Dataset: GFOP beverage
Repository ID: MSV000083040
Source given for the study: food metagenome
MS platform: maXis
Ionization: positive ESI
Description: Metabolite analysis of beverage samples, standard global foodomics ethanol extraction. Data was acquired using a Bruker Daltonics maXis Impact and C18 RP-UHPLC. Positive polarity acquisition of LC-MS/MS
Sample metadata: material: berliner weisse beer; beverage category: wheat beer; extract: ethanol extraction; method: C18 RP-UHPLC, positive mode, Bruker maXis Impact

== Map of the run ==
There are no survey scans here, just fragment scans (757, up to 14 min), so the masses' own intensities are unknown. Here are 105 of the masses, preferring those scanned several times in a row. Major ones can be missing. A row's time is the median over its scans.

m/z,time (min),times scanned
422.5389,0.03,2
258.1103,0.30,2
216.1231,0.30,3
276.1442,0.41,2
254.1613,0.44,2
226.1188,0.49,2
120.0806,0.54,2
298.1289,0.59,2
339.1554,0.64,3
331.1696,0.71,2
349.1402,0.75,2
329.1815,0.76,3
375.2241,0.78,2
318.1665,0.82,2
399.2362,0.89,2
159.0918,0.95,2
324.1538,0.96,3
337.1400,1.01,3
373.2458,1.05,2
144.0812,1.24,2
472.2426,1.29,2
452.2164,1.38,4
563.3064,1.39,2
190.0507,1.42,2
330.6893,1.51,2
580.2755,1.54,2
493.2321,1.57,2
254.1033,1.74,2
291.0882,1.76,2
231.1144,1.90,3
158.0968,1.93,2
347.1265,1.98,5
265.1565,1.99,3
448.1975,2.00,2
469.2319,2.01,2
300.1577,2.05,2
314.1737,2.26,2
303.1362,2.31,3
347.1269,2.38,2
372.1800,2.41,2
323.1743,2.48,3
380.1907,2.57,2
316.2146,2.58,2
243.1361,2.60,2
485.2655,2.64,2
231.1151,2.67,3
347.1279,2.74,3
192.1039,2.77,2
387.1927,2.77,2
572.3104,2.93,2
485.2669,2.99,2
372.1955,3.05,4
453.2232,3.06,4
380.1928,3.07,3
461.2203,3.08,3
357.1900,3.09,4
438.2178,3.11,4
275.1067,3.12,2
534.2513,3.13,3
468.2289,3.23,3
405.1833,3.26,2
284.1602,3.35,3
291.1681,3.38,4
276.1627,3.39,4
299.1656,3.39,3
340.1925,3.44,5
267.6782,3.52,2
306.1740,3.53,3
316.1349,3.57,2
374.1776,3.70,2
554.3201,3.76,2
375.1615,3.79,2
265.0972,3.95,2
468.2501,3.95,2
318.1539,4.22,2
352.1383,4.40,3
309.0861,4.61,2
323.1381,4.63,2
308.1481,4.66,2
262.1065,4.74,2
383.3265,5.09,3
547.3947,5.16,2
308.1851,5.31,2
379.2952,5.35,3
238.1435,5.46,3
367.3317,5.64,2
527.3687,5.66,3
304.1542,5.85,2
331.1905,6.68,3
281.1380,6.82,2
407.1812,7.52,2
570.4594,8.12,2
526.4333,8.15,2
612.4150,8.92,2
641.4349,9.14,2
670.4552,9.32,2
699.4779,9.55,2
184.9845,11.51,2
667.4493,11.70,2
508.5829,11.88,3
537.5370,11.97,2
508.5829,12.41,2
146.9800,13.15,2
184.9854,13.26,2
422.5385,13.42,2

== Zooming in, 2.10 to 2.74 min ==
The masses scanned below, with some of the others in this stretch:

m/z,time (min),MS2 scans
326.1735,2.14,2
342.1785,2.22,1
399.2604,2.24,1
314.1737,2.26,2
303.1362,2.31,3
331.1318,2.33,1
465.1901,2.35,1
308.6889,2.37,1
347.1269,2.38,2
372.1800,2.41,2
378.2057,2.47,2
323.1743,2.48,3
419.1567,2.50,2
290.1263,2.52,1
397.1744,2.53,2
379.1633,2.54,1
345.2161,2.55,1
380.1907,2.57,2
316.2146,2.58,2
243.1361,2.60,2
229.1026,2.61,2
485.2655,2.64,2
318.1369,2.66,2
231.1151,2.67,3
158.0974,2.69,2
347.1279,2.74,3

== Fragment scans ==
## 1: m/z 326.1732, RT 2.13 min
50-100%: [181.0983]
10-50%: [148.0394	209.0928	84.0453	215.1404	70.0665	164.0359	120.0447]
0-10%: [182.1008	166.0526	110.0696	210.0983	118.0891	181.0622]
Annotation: Composition C15H24N3O5+; not identified further. This scan alone may not settle the call. Estimated probability 0.97.
Structure candidates, most likely first:
- Glu-Pro-Val, CC(C)C(NC(=O)C1CCCN1C(=O)C(N)CCC(=O)O)C(=O)O as [M+H-H2O]+ 0.15
- CC(C)C(NC(=O)C1CCCN1C(=O)C1CCC(=O)N1)C(=O)O as [M+H]+ (in silico) 0.04
- none of these 0.81

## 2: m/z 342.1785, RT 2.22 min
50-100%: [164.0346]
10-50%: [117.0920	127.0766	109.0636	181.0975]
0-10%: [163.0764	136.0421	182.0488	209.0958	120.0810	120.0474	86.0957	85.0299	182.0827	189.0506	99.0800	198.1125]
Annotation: Fragments with one fitting formula: 127.0766 C7H11O2+, 120.0810 C8H10N+, 86.0957 C5H12N+. No confident formula. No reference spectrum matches.

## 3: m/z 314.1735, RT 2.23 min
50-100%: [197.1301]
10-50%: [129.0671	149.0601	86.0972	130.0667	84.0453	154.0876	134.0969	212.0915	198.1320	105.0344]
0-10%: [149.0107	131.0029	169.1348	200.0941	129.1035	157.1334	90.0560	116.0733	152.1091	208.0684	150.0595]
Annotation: Fragments with one fitting formula: 169.1348 C9H17N2O+, 154.0876 C8H12NO2+, 134.0969 C9H12N+, 86.0972 C5H12N+, 84.0453 C4H6NO+. Often a marker: 86.0972 (leucine or isoleucine immonium), 84.0453 (glutamate or glutamine fragment); isomers are possible. No confident formula. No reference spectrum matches.

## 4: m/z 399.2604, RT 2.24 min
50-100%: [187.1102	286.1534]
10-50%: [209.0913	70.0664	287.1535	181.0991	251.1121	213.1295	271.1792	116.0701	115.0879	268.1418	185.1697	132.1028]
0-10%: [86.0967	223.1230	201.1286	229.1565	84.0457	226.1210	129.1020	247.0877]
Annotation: Fragments with one fitting formula: 116.0701 C5H10NO2+, 115.0879 C5H11N2O+, 86.0967 C5H12N+, 84.0457 C4H6NO+, 70.0664 C4H8N+. Often a marker: 70.0664 (proline immonium); isomers are possible. No confident formula. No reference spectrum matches.

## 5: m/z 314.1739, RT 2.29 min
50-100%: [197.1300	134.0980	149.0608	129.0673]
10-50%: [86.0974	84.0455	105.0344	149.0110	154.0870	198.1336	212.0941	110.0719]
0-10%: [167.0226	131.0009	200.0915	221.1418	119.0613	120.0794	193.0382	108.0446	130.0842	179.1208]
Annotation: Fragments with one fitting formula: 86.0974 C5H12N+, 84.0455 C4H6NO+. Often a marker: 86.0974 (leucine or isoleucine immonium), 84.0455 (glutamate or glutamine fragment); isomers are possible. No confident formula. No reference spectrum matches.

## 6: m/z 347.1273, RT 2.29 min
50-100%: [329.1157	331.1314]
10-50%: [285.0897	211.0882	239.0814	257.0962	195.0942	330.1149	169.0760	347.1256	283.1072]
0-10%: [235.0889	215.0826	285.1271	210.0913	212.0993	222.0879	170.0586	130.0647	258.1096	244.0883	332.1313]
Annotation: Precursor loses H2O to 329.1157. Assigned ions: 329.1157 C17H17N2O5+, 285.0897 C15H13N2O4+. C17H19N2O6+; most likely C17H18N2O6 as [M+H]+. No structure assigned. Estimated probability 0.82.

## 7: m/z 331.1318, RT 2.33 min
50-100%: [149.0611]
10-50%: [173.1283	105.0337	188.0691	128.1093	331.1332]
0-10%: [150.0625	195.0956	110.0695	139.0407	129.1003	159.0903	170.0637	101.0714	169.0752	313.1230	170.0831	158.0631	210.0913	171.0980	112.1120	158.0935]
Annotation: Fragments with one fitting formula: 101.0714 C4H9N2O+. Tentative formulas, best first: C14H23N2O5S+ 0.23. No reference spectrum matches.

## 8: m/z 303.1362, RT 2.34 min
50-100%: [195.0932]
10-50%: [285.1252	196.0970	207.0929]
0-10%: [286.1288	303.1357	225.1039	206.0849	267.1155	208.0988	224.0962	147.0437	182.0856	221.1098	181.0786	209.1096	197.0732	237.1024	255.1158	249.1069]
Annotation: Precursor loses H2O to 285.1252. Tentatively Aspergillspin B, OCC(O)C(O)CC(O)c1nccc2c1[nH]c1ccccc12 (C16H18N2O4, [M+H]+). Estimated probability 0.63. Class: Harmala alkaloids.
Structure candidates for C16H18N2O4 [M+H]+, most likely first:
- Aspergillspin B, OCC(O)C(O)CC(O)c1nccc2c1[nH]c1ccccc12 0.63
- none of these 0.37

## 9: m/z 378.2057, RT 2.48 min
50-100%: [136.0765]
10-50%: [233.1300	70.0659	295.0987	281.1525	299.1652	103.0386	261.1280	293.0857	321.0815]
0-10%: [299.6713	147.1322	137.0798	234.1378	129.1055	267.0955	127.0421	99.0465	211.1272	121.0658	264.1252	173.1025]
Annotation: Fragments with one fitting formula: 103.0386 C4H7O3+, 70.0659 C4H8N+. Often a marker: 70.0659 (proline immonium); isomers are possible. No confident formula. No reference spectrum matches.

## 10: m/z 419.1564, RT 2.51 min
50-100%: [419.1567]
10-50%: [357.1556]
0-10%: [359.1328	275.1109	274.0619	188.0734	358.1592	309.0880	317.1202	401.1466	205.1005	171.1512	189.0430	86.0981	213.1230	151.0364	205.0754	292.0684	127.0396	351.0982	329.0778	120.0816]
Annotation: Precursor loses H2O to 401.1466, C2H4O2 to 359.1328. Ion formula probably C16H28NaO11+. This scan alone may not settle the call.

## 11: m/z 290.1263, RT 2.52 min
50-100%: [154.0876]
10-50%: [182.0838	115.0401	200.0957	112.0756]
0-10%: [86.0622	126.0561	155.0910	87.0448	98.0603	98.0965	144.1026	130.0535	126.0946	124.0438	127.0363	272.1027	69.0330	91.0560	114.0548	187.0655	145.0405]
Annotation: Fragment formulas: 154.0876 C8H12NO2+, 126.0561 C6H8NO2+, 115.0401 C5H7O3+, 112.0756 C6H10NO+, 87.0448 C4H7O2+. C12H20NO7+; most likely C12H19NO7 as [M+H]+. No structure assigned. Estimated probability 0.82. Class: Carboxylic acids and derivatives.

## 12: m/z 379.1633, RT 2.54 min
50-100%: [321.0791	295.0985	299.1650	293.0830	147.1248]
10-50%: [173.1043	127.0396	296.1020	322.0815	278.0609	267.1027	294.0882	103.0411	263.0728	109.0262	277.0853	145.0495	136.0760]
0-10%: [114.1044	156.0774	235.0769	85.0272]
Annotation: Ion formula probably C16H27O10+. Another ion of the same compound would help confirm this. Much of the strong signal is not assigned to this ion.

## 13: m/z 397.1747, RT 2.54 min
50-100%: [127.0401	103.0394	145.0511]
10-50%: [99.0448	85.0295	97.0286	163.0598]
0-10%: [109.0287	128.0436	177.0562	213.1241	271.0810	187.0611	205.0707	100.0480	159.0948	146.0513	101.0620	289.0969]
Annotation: C16H29O11+; most likely C16H28O11 as [M+H]+. No structure assigned. Estimated probability 0.98. Class: Saccharolipids.

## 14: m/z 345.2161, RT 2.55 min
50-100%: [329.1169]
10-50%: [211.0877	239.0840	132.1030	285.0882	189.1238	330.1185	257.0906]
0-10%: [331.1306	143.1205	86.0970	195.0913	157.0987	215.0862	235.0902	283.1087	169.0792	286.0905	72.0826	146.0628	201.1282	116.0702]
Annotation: Fragments with one fitting formula: 132.1030 C6H14NO2+, 86.0970 C5H12N+. No confident formula. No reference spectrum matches.

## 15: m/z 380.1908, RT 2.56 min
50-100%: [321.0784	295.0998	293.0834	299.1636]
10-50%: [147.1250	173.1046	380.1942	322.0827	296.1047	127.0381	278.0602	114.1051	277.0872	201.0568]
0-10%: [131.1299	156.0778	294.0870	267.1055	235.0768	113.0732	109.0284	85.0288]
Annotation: Fragments with one fitting formula: 147.1250 C5H15N4O+, 131.1299 C5H15N4+, 85.0288 C4H5O2+. No confident formula. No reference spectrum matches.

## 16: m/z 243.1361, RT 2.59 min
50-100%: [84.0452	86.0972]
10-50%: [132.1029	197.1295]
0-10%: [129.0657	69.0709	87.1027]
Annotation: Composition C11H19N2O4+; not identified further. Estimated probability 1.00. Class: Carboxylic acids and derivatives.

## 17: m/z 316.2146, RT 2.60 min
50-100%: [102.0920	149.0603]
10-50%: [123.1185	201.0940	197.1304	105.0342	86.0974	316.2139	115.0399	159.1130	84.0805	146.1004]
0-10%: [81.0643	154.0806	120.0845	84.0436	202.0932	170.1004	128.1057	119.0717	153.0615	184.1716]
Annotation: Assigned product ions: 149.0603 C9H9O2+, 115.0399 C5H7O3+, 105.0342 C7H5O+, 102.0920 C5H12NO+, 86.0974 C5H12N+, 84.0805 C5H10N+. C16H30NO5+; most likely C16H29NO5 as [M+H]+. No structure assigned. Estimated probability 0.83.
Structure candidates for C16H29NO5 [M+H]+, most likely first:
- COC(=O)CCC(=O)OCCN1C(C)(C)CC(O)CC1(C)C 0.21
- COC(=O)CCC(=O)OC1CC(C)(C)N(CCO)C(C)(C)C1 (in silico) 0.06
- none of these 0.73

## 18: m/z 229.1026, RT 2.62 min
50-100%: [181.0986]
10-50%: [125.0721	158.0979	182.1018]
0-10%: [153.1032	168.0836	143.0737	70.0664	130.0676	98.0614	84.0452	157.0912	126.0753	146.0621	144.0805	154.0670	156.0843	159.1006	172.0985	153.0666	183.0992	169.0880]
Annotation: Precursor loses CH4S to 181.0986. Tentatively cyclo(methionylpropyl), CSCCC1NC(=O)C2CCCN2C1=O or a related isomer (C10H16N2O2S, [M+H]+). Estimated probability 0.59.

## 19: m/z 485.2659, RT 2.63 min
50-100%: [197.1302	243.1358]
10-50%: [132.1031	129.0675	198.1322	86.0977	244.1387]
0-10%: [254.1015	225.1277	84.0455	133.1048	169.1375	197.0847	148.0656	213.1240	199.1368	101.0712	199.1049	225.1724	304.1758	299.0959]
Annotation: Fragments: 197.1302 C10H17N2O2+, 132.1031 C6H14NO2+. Ion formula probably C22H37N4O8+. Estimated probability 0.90. Class: Carboxylic acids and derivatives.

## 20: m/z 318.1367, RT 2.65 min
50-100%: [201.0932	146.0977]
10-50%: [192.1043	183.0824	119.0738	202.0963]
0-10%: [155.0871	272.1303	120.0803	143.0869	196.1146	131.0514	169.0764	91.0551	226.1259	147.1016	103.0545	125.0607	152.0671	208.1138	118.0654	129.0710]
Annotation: Fragments with one fitting formula: 91.0551 C7H7+. Tentative formulas, best first: C14H24NO5S+ 0.47. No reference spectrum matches.

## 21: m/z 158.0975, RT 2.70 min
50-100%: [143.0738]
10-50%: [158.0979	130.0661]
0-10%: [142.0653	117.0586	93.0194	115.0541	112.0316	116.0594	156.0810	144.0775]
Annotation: Fragment formulas: 142.0653 C10H8N+, 130.0661 C9H8N+, 115.0541 C9H7+. Composition C11H12N+; not identified further. Possibly formed in the source. Estimated probability 1.00.

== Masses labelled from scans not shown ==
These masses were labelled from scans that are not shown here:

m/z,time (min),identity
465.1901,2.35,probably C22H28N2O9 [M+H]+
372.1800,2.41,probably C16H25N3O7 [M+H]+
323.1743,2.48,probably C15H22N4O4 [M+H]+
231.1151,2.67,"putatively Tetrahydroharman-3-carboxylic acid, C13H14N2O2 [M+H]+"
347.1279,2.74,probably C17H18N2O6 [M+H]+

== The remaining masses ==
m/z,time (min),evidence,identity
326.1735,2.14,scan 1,probably C15H24N3O5+
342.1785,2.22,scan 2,unlabelled
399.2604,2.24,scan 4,unlabelled
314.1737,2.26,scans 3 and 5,unlabelled
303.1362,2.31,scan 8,"tentatively Aspergillspin B, C16H18N2O4 [M+H]+"
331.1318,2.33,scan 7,unlabelled
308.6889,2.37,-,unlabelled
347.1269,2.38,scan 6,probably C17H18N2O6 [M+H]+
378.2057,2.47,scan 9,unlabelled
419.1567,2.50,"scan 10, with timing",probably [M+Na]+ of the molecule that gives 397.1744 (C16H28O11)
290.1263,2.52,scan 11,probably C12H19NO7 [M+H]+
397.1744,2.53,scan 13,probably C16H28O11 [M+H]+
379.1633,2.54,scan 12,tentatively C16H27O10+ (the spectrum may be mixed)
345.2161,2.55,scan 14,unlabelled
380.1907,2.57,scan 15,unlabelled
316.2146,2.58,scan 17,probably C16H29NO5 [M+H]+
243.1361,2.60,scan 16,C11H19N2O4+
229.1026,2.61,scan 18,"tentatively cyclo(methionylpropyl) or an isomer, C10H16N2O2S [M+H]+"
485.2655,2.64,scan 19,tentatively C22H37N4O8+
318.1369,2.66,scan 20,unlabelled
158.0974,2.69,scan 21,C11H12N+

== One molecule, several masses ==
- At 2.53 min, 2 masses probably come from one molecule, C16H28O11: 397.1744 [M+H]+ and 419.1567 [M+Na]+.